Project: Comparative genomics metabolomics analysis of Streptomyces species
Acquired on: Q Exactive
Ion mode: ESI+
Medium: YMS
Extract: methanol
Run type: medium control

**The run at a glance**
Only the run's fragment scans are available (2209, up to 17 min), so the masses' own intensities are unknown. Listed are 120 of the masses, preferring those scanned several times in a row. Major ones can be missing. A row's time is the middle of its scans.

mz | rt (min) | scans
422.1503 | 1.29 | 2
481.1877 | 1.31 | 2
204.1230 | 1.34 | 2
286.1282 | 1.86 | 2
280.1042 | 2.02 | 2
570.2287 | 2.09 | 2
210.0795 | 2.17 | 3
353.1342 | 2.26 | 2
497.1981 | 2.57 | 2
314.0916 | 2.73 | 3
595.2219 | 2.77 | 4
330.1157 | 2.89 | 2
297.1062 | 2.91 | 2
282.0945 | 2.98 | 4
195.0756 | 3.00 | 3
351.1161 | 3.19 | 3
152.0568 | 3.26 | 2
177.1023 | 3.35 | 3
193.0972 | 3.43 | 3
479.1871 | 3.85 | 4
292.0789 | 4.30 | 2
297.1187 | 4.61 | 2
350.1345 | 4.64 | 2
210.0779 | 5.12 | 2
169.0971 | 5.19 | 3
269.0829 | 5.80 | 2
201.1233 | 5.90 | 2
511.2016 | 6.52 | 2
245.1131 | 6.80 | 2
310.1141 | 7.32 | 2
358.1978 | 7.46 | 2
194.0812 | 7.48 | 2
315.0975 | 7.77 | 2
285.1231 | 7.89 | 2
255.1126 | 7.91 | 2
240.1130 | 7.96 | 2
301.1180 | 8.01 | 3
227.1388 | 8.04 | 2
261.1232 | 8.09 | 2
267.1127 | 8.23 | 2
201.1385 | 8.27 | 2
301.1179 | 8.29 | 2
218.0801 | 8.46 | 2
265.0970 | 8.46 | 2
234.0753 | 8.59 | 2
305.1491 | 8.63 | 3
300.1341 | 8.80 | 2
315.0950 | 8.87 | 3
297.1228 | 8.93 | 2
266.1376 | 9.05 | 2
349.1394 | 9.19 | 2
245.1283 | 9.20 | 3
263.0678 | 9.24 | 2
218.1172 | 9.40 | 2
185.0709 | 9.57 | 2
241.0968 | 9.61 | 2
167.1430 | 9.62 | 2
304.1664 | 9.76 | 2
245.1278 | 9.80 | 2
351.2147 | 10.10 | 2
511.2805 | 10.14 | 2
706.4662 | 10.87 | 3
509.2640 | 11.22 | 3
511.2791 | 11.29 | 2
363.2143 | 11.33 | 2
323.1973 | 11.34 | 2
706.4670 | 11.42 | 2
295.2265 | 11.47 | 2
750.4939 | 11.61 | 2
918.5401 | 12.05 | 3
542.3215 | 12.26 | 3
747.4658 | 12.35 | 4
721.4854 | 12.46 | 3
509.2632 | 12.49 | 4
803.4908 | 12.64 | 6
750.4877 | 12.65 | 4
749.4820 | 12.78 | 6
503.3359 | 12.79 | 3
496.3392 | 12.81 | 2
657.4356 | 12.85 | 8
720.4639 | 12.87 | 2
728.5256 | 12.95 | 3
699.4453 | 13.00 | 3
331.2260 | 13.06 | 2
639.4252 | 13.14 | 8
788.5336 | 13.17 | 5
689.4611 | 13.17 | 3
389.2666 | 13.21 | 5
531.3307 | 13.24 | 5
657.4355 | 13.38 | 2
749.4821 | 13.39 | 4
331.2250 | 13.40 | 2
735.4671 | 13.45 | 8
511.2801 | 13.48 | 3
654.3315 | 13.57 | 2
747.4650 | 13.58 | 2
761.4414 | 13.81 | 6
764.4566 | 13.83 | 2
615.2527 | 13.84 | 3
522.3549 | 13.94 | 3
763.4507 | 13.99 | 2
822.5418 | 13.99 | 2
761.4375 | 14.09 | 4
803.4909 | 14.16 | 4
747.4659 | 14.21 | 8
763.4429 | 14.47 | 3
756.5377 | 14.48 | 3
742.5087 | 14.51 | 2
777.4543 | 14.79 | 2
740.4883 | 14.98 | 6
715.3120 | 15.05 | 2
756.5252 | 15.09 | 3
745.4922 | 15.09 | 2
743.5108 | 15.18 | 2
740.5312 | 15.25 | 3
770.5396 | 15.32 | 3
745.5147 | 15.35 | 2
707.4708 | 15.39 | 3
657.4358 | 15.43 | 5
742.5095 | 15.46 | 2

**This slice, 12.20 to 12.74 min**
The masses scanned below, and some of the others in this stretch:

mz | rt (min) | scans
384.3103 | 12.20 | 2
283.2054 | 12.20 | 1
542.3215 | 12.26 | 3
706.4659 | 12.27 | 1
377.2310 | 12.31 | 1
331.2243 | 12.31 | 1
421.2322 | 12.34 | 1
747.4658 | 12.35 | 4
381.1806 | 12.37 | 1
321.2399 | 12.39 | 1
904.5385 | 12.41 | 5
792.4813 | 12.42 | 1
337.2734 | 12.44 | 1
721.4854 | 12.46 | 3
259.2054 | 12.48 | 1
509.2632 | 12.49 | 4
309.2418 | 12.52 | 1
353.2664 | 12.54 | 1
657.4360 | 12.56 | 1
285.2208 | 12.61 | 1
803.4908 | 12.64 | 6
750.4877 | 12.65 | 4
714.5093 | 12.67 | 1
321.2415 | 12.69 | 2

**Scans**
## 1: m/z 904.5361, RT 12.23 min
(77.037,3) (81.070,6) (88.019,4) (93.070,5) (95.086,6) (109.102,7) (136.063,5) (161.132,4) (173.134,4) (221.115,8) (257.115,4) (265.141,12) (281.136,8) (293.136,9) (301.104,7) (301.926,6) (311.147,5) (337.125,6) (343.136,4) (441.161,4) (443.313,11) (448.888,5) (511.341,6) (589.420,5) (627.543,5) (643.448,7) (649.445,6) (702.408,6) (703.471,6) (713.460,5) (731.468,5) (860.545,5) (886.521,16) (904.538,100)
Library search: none. No confident formula. Small ions: 93.070 C7H9+, 81.070 C6H9+.

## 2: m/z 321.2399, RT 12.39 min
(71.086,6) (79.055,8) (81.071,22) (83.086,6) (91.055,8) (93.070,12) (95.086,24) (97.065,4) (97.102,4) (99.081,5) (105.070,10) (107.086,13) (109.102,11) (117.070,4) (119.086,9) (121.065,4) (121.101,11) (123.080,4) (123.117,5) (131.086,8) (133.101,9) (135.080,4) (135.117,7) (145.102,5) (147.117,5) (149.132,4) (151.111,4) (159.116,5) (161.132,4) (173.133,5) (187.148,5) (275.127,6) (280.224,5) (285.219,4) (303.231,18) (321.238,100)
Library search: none. No confident formula. Losses from the precursor: 2 H2O to 285.219. Small ions: 123.117 C9H15+, 121.101 C9H13+, 121.065 C8H9O+, 119.086 C9H11+, 117.070 C9H9+, 109.102 C8H13+, 107.086 C8H11+, 105.070 C8H9+, 99.081 C6H11O+, 97.102 C7H13+, 97.065 C6H9O+, 95.086 C7H11+, 93.070 C7H9+, 91.055 C7H7+, 83.086 C6H11+.

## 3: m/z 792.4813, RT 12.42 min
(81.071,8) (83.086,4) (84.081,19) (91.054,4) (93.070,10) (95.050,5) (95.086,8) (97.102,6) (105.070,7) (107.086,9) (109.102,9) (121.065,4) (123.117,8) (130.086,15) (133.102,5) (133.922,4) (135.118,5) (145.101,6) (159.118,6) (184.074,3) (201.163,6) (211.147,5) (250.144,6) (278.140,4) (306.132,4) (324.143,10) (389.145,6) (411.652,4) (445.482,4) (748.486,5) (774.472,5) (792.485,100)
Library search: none. No confident formula. Losses from the precursor: H2O to 774.472. Small ions: 145.101 C11H13+, 133.102 C10H13+, 130.086 C6H12NO2+, 123.117 C9H15+, 121.065 C8H9O+, 109.102 C8H13+, 107.086 C8H11+, 105.070 C8H9+, 97.102 C7H13+, 95.086 C7H11+, 93.070 C7H9+, 91.054 C7H7+.

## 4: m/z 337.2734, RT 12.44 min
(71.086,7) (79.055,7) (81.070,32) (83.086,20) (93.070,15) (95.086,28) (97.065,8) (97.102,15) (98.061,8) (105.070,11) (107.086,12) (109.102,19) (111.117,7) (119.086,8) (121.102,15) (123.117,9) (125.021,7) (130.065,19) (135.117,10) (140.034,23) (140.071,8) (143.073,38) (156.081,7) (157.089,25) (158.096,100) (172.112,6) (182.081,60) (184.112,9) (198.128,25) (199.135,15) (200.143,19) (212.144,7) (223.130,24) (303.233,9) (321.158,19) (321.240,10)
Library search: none. No confident formula. Small ions: 135.117 C10H15+, 130.065 C9H8N+, 123.117 C9H15+, 121.102 C9H13+, 119.086 C9H11+, 111.117 C8H15+, 109.102 C8H13+, 107.086 C8H11+, 105.070 C8H9+, 98.061 C5H8NO+, 97.102 C7H13+, 97.065 C6H9O+, 95.086 C7H11+, 93.070 C7H9+, 83.086 C6H11+, 81.070 C6H9+, 79.055 C6H7+.

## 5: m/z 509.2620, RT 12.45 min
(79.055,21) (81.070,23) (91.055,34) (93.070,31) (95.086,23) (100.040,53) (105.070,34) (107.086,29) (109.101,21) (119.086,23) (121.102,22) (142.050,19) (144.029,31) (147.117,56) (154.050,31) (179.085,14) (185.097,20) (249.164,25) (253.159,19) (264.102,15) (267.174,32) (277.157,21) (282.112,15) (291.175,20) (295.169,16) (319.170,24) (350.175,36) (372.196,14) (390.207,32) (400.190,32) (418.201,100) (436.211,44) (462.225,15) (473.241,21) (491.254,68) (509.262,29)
Likely formula C29H36N2O6 ([M+H]+, ion C29H37N2O6+).
Annotated peaks: m/z 509.262 precursor; m/z 491.254 C29H35N2O5+ (loss of H2O); m/z 418.201 C26H28NO4+ (loss of C3H9NO2); m/z 400.190 C26H26NO3+; m/z 390.207 C25H28NO3+; m/z 372.196 C25H26NO2+; m/z 350.175 C22H24NO3+; m/z 319.170 C22H23O2+; m/z 295.169 C20H23O2+; m/z 291.175 C21H23O+; m/z 282.112 C17H16NO3+; m/z 267.174 C19H23O+; m/z 264.102 C17H14NO2+; m/z 253.159 C18H21O+; m/z 249.164 C19H21+; m/z 185.097 C13H13O+; m/z 179.085 C14H11+; m/z 154.050 C7H8NO3+; m/z 147.117 C11H15+; m/z 144.029 C5H6NO4+; m/z 142.050 C6H8NO3+; m/z 121.102 C9H13+; m/z 119.086 C9H11+; m/z 109.101 C8H13+; m/z 107.086 C8H11+; m/z 105.070 C8H9+; m/z 100.040 C4H6NO2+; m/z 95.086 C7H11+; m/z 93.070 C7H9+; m/z 91.055 C7H7+; m/z 81.070 C6H9+; m/z 79.055 C6H7+

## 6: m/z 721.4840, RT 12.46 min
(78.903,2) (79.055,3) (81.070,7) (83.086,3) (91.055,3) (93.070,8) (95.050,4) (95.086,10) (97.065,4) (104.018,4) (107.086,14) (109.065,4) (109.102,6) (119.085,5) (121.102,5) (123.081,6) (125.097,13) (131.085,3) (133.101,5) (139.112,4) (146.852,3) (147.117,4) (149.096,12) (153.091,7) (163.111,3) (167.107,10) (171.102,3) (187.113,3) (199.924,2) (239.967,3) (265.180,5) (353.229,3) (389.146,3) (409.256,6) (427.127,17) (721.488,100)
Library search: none. No confident formula. Small ions: 171.102 C9H15O3+, 149.096 C10H13O+, 147.117 C11H15+, 139.112 C9H15O+, 133.101 C10H13+, 125.097 C8H13O+, 123.081 C8H11O+, 121.102 C9H13+, 119.085 C9H11+, 109.102 C8H13+, 109.065 C7H9O+, 107.086 C8H11+, 97.065 C6H9O+, 95.086 C7H11+, 95.050 C6H7O+, 93.070 C7H9+, 91.055 C7H7+, 81.070 C6H9+, 79.055 C6H7+.

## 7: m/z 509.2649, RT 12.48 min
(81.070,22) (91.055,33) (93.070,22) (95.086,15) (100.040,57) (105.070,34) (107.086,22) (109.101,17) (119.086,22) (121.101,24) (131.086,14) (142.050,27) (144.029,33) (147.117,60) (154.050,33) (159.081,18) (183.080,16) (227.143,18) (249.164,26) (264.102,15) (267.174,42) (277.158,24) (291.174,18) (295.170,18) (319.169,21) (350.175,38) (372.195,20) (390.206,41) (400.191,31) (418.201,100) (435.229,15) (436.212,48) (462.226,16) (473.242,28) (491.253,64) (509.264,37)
Likely formula C29H36N2O6 ([M+H]+, ion C29H37N2O6+).
Annotated peaks: m/z 509.264 precursor; m/z 491.253 C29H35N2O5+ (loss of H2O); m/z 436.212 C26H30NO5+ (loss of C3H7NO); m/z 435.229 C26H31N2O4+ (loss of C3H6O2); m/z 418.201 C26H28NO4+ (loss of C3H9NO2); m/z 400.191 C26H26NO3+; m/z 390.206 C25H28NO3+; m/z 350.175 C22H24NO3+; m/z 319.169 C22H23O2+; m/z 295.170 C20H23O2+; m/z 291.174 C21H23O+; m/z 277.158 C20H21O+; m/z 267.174 C19H23O+; m/z 264.102 C17H14NO2+; m/z 249.164 C19H21+; m/z 227.143 C16H19O+; m/z 183.080 C13H11O+; m/z 159.081 C11H11O+; m/z 154.050 C7H8NO3+; m/z 147.117 C11H15+; m/z 144.029 C5H6NO4+; m/z 142.050 C6H8NO3+; m/z 131.086 C10H11+; m/z 121.101 C9H13+; m/z 119.086 C9H11+; m/z 109.101 C8H13+; m/z 107.086 C8H11+; m/z 105.070 C8H9+; m/z 100.040 C4H6NO2+; m/z 95.086 C7H11+; m/z 93.070 C7H9+; m/z 91.055 C7H7+; m/z 81.070 C6H9+

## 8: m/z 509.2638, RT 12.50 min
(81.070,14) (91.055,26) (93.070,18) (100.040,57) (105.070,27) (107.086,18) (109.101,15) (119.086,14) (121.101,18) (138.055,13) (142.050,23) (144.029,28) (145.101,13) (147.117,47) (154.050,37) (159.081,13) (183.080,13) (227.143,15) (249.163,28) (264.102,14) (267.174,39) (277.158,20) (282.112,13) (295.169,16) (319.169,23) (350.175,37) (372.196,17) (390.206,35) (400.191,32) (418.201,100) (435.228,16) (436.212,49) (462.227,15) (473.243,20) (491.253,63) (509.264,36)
Likely formula C29H36N2O6 ([M+H]+, ion C29H37N2O6+).
Annotated peaks: m/z 509.264 precursor; m/z 436.212 C26H30NO5+ (loss of C3H7NO); m/z 435.228 C26H31N2O4+ (loss of C3H6O2); m/z 418.201 C26H28NO4+ (loss of C3H9NO2); m/z 400.191 C26H26NO3+; m/z 390.206 C25H28NO3+; m/z 372.196 C25H26NO2+; m/z 350.175 C22H24NO3+; m/z 319.169 C22H23O2+; m/z 295.169 C20H23O2+; m/z 282.112 C17H16NO3+; m/z 277.158 C20H21O+; m/z 267.174 C19H23O+; m/z 264.102 C17H14NO2+; m/z 249.163 C19H21+; m/z 227.143 C16H19O+; m/z 183.080 C13H11O+; m/z 159.081 C11H11O+; m/z 154.050 C7H8NO3+; m/z 147.117 C11H15+; m/z 145.101 C11H13+; m/z 144.029 C5H6NO4+; m/z 142.050 C6H8NO3+; m/z 138.055 C7H8NO2+; m/z 121.101 C9H13+; m/z 119.086 C9H11+; m/z 109.101 C8H13+; m/z 107.086 C8H11+; m/z 105.070 C8H9+; m/z 100.040 C4H6NO2+; m/z 93.070 C7H9+; m/z 91.055 C7H7+; m/z 81.070 C6H9+

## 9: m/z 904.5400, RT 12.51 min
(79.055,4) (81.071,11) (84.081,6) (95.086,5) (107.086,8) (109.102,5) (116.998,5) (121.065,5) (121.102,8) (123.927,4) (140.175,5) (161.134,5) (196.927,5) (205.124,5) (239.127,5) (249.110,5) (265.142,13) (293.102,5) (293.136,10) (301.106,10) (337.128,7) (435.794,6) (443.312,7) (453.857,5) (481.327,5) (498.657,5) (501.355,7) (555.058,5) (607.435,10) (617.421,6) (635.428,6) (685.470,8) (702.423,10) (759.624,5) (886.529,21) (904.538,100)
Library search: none. No confident formula. Small ions: 121.102 C9H13+, 121.065 C8H9O+.

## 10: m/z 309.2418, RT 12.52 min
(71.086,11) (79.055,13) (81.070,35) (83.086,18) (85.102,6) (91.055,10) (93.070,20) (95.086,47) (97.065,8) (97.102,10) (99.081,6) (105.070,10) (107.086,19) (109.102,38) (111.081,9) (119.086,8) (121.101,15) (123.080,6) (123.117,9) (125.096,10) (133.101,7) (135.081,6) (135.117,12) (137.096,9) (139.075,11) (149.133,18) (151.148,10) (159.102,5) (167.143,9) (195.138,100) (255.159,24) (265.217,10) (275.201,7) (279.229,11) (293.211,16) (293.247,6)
The ion is C19H33O3+.
Annotated peaks: m/z 293.211 C18H29O3+ (loss of CH4); m/z 275.201 C18H27O2+; m/z 265.217 C17H29O2+ (loss of C2H4O); m/z 195.138 C12H19O2+; m/z 167.143 C11H19O+; m/z 159.102 C8H15O3+; m/z 151.148 C11H19+; m/z 149.133 C11H17+; m/z 139.075 C8H11O2+; m/z 137.096 C9H13O+; m/z 135.117 C10H15+; m/z 135.081 C9H11O+; m/z 133.101 C10H13+; m/z 125.096 C8H13O+; m/z 123.117 C9H15+; m/z 123.080 C8H11O+; m/z 121.101 C9H13+; m/z 119.086 C9H11+; m/z 111.081 C7H11O+; m/z 109.102 C8H13+; m/z 107.086 C8H11+; m/z 105.070 C8H9+; m/z 99.081 C6H11O+; m/z 97.102 C7H13+; m/z 97.065 C6H9O+; m/z 95.086 C7H11+; m/z 93.070 C7H9+; m/z 91.055 C7H7+; m/z 85.102 C6H13+; m/z 83.086 C6H11+; m/z 81.070 C6H9+; m/z 79.055 C6H7+; m/z 71.086 C5H11+

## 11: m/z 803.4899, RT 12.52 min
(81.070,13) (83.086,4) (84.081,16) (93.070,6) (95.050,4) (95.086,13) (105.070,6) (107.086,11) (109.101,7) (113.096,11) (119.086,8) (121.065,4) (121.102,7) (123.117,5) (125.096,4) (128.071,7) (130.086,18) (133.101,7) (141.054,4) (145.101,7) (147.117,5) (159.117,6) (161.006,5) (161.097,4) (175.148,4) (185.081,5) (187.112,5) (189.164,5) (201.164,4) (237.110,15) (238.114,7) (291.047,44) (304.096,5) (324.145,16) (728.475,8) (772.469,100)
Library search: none. No confident formula. Small ions: 159.117 C12H15+, 147.117 C11H15+, 145.101 C11H13+, 133.101 C10H13+, 130.086 C6H12NO2+, 128.071 C6H10NO2+, 123.117 C9H15+, 121.102 C9H13+, 119.086 C9H11+, 113.096 C7H13O+, 109.101 C8H13+, 107.086 C8H11+, 105.070 C8H9+, 95.086 C7H11+, 93.070 C7H9+, 84.081 C5H10N+, 81.070 C6H9+.

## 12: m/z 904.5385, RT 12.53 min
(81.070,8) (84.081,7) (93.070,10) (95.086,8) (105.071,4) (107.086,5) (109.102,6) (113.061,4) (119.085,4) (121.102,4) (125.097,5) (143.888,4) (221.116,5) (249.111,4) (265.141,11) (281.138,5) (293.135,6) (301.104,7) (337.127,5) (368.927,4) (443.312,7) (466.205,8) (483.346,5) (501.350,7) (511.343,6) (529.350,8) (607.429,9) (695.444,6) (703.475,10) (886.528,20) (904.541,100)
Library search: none. No confident formula. Losses from the precursor: H2O to 886.528. Small ions: 125.097 C8H13O+, 121.102 C9H13+, 109.102 C8H13+, 107.086 C8H11+, 95.086 C7H11+, 93.070 C7H9+, 81.070 C6H9+.

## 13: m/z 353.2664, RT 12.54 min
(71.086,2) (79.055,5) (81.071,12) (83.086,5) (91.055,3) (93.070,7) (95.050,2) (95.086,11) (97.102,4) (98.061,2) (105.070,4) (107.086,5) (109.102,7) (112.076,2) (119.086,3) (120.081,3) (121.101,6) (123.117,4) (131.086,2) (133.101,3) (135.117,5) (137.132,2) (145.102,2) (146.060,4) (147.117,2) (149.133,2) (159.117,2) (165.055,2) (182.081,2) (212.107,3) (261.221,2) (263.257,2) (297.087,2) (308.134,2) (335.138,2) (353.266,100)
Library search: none. No confident formula. Small ions: 149.133 C11H17+, 147.117 C11H15+, 145.102 C11H13+, 137.132 C10H17+, 135.117 C10H15+, 133.101 C10H13+, 131.086 C10H11+, 123.117 C9H15+, 121.101 C9H13+, 120.081 C8H10N+, 119.086 C9H11+, 112.076 C6H10NO+, 109.102 C8H13+, 107.086 C8H11+, 105.070 C8H9+, 98.061 C5H8NO+, 97.102 C7H13+, 95.086 C7H11+, 95.050 C6H7O+, 93.070 C7H9+, 91.055 C7H7+, 83.086 C6H11+.

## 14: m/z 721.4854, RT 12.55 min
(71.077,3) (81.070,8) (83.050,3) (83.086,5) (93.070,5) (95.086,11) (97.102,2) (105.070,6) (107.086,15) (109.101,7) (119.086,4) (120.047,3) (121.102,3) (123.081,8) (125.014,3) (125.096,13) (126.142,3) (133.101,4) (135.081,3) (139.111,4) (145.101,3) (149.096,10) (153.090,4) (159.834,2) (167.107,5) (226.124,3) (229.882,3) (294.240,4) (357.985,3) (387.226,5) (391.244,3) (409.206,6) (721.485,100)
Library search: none. No confident formula. Small ions: 167.107 C10H15O2+, 149.096 C10H13O+, 139.111 C9H15O+, 135.081 C9H11O+, 133.101 C10H13+, 125.096 C8H13O+, 123.081 C8H11O+, 119.086 C9H11+, 109.101 C8H13+, 107.086 C8H11+, 105.070 C8H9+, 95.086 C7H11+, 93.070 C7H9+, 83.086 C6H11+, 81.070 C6H9+.

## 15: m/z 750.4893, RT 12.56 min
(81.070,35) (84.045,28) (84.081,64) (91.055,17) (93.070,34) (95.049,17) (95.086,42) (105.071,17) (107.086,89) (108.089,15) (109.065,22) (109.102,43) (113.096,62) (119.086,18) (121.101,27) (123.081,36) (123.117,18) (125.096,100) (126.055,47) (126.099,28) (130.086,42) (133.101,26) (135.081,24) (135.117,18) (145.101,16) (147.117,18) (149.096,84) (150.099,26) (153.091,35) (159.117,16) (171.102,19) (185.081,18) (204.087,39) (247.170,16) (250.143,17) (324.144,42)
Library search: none. No confident formula. Small ions: 171.102 C9H15O3+, 159.117 C12H15+, 149.096 C10H13O+, 147.117 C11H15+, 145.101 C11H13+, 135.117 C10H15+, 135.081 C9H11O+, 133.101 C10H13+, 130.086 C6H12NO2+, 126.055 C6H8NO2+, 125.096 C8H13O+, 123.117 C9H15+, 123.081 C8H11O+, 121.101 C9H13+, 119.086 C9H11+, 113.096 C7H13O+, 109.102 C8H13+, 109.065 C7H9O+, 107.086 C8H11+, 95.086 C7H11+, 95.049 C6H7O+, 93.070 C7H9+, 81.070 C6H9+.

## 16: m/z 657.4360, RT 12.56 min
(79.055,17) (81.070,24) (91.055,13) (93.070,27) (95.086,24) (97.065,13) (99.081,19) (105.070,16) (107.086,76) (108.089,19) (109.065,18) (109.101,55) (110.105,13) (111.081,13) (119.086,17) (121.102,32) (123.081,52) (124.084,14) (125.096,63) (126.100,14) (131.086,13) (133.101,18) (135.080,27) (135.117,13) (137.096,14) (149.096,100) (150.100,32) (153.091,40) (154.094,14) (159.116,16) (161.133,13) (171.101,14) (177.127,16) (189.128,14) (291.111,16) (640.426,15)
[M+H]+ of C39H60O8; a weak lead is C=CC=CCCC1OC2CCC3(C)OC4C(O)CC5(C)OC(CCC=C(C)C(C)=CC=O)C(C)CC5OC4CC3OC2CCC1(C)O or something close to it.
Chance of each structure for C39H60O8 [M+H]+: C=CC=CCCC1OC2CCC3(C)OC4C(O)CC5(C)OC(CCC=C(C)C(C)=CC=O)C(C)CC5OC4CC3OC2CCC1(C)O: 0.17; C=CC=CCCC1CC(C)(O)CC2OC3CC4OC5CC(C)C(CCC=C(C)C(C)=CC=O)OC5(C)CC(O)C4OC3(C)CCC2O1: 0.10; other: 0.73
Annotated peaks: m/z 189.128 C13H17O+; m/z 177.127 C12H17O+; m/z 171.101 C9H15O3+; m/z 161.133 C12H17+; m/z 159.116 C12H15+; m/z 153.091 C9H13O2+; m/z 149.096 C10H13O+; m/z 137.096 C9H13O+; m/z 135.117 C10H15+; m/z 135.080 C9H11O+; m/z 133.101 C10H13+; m/z 131.086 C10H11+; m/z 125.096 C8H13O+; m/z 123.081 C8H11O+; m/z 121.102 C9H13+; m/z 119.086 C9H11+; m/z 111.081 C7H11O+; m/z 109.101 C8H13+; m/z 109.065 C7H9O+; m/z 107.086 C8H11+; m/z 105.070 C8H9+; m/z 99.081 C6H11O+; m/z 97.065 C6H9O+; m/z 95.086 C7H11+; m/z 93.070 C7H9+; m/z 91.055 C7H7+; m/z 81.070 C6H9+; m/z 79.055 C6H7+

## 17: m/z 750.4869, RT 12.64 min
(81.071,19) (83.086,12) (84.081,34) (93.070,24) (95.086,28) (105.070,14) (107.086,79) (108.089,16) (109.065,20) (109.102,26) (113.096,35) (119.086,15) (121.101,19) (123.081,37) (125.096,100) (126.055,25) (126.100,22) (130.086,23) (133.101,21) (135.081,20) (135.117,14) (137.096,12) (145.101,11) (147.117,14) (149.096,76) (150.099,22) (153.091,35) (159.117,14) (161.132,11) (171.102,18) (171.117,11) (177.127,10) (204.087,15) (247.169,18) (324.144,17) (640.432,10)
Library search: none. No confident formula. Small ions: 171.117 C13H15+, 171.102 C9H15O3+, 159.117 C12H15+, 149.096 C10H13O+, 147.117 C11H15+, 145.101 C11H13+, 137.096 C9H13O+, 135.117 C10H15+, 135.081 C9H11O+, 133.101 C10H13+, 130.086 C6H12NO2+, 126.055 C6H8NO2+, 125.096 C8H13O+, 123.081 C8H11O+, 121.101 C9H13+, 119.086 C9H11+, 113.096 C7H13O+, 109.102 C8H13+, 109.065 C7H9O+, 107.086 C8H11+, 105.070 C8H9+, 95.086 C7H11+, 93.070 C7H9+, 84.081 C5H10N+, 83.086 C6H11+.

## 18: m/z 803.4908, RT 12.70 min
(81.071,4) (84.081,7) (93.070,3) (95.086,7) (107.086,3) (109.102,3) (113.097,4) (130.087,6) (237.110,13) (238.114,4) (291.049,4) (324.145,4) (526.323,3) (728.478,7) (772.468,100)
Tentative composition C43H72NaO12+. This ion alone may not settle the call.

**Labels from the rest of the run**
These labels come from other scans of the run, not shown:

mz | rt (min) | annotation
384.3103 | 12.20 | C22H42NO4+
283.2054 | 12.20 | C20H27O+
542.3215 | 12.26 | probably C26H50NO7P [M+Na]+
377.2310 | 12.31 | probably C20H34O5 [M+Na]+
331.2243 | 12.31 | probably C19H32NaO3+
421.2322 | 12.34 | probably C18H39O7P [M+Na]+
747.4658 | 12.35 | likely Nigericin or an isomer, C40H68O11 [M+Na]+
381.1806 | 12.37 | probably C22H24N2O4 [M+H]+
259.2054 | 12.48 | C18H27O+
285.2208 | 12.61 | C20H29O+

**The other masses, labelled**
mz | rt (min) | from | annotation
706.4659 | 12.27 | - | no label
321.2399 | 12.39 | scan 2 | no label
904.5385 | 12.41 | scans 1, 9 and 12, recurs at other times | no label (perhaps background, or a peak's tail)
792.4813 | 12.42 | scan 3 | no label
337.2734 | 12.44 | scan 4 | no label
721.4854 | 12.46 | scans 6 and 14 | no label
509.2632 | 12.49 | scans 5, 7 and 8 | probably C29H36N2O6 [M+H]+
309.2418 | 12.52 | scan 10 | C19H33O3+
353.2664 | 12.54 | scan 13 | no label
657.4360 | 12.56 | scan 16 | tentatively C=CC=CCCC1OC2CCC3(C)OC4C(O)CC5(C)OC(CCC=C(C)C(C)=CC=O)C(C)CC5OC4CC3OC2CCC1(C)O or an isomer, C39H60O8 [M+H]+
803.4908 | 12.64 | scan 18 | tentatively C43H72NaO12+
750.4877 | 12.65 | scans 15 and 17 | no label
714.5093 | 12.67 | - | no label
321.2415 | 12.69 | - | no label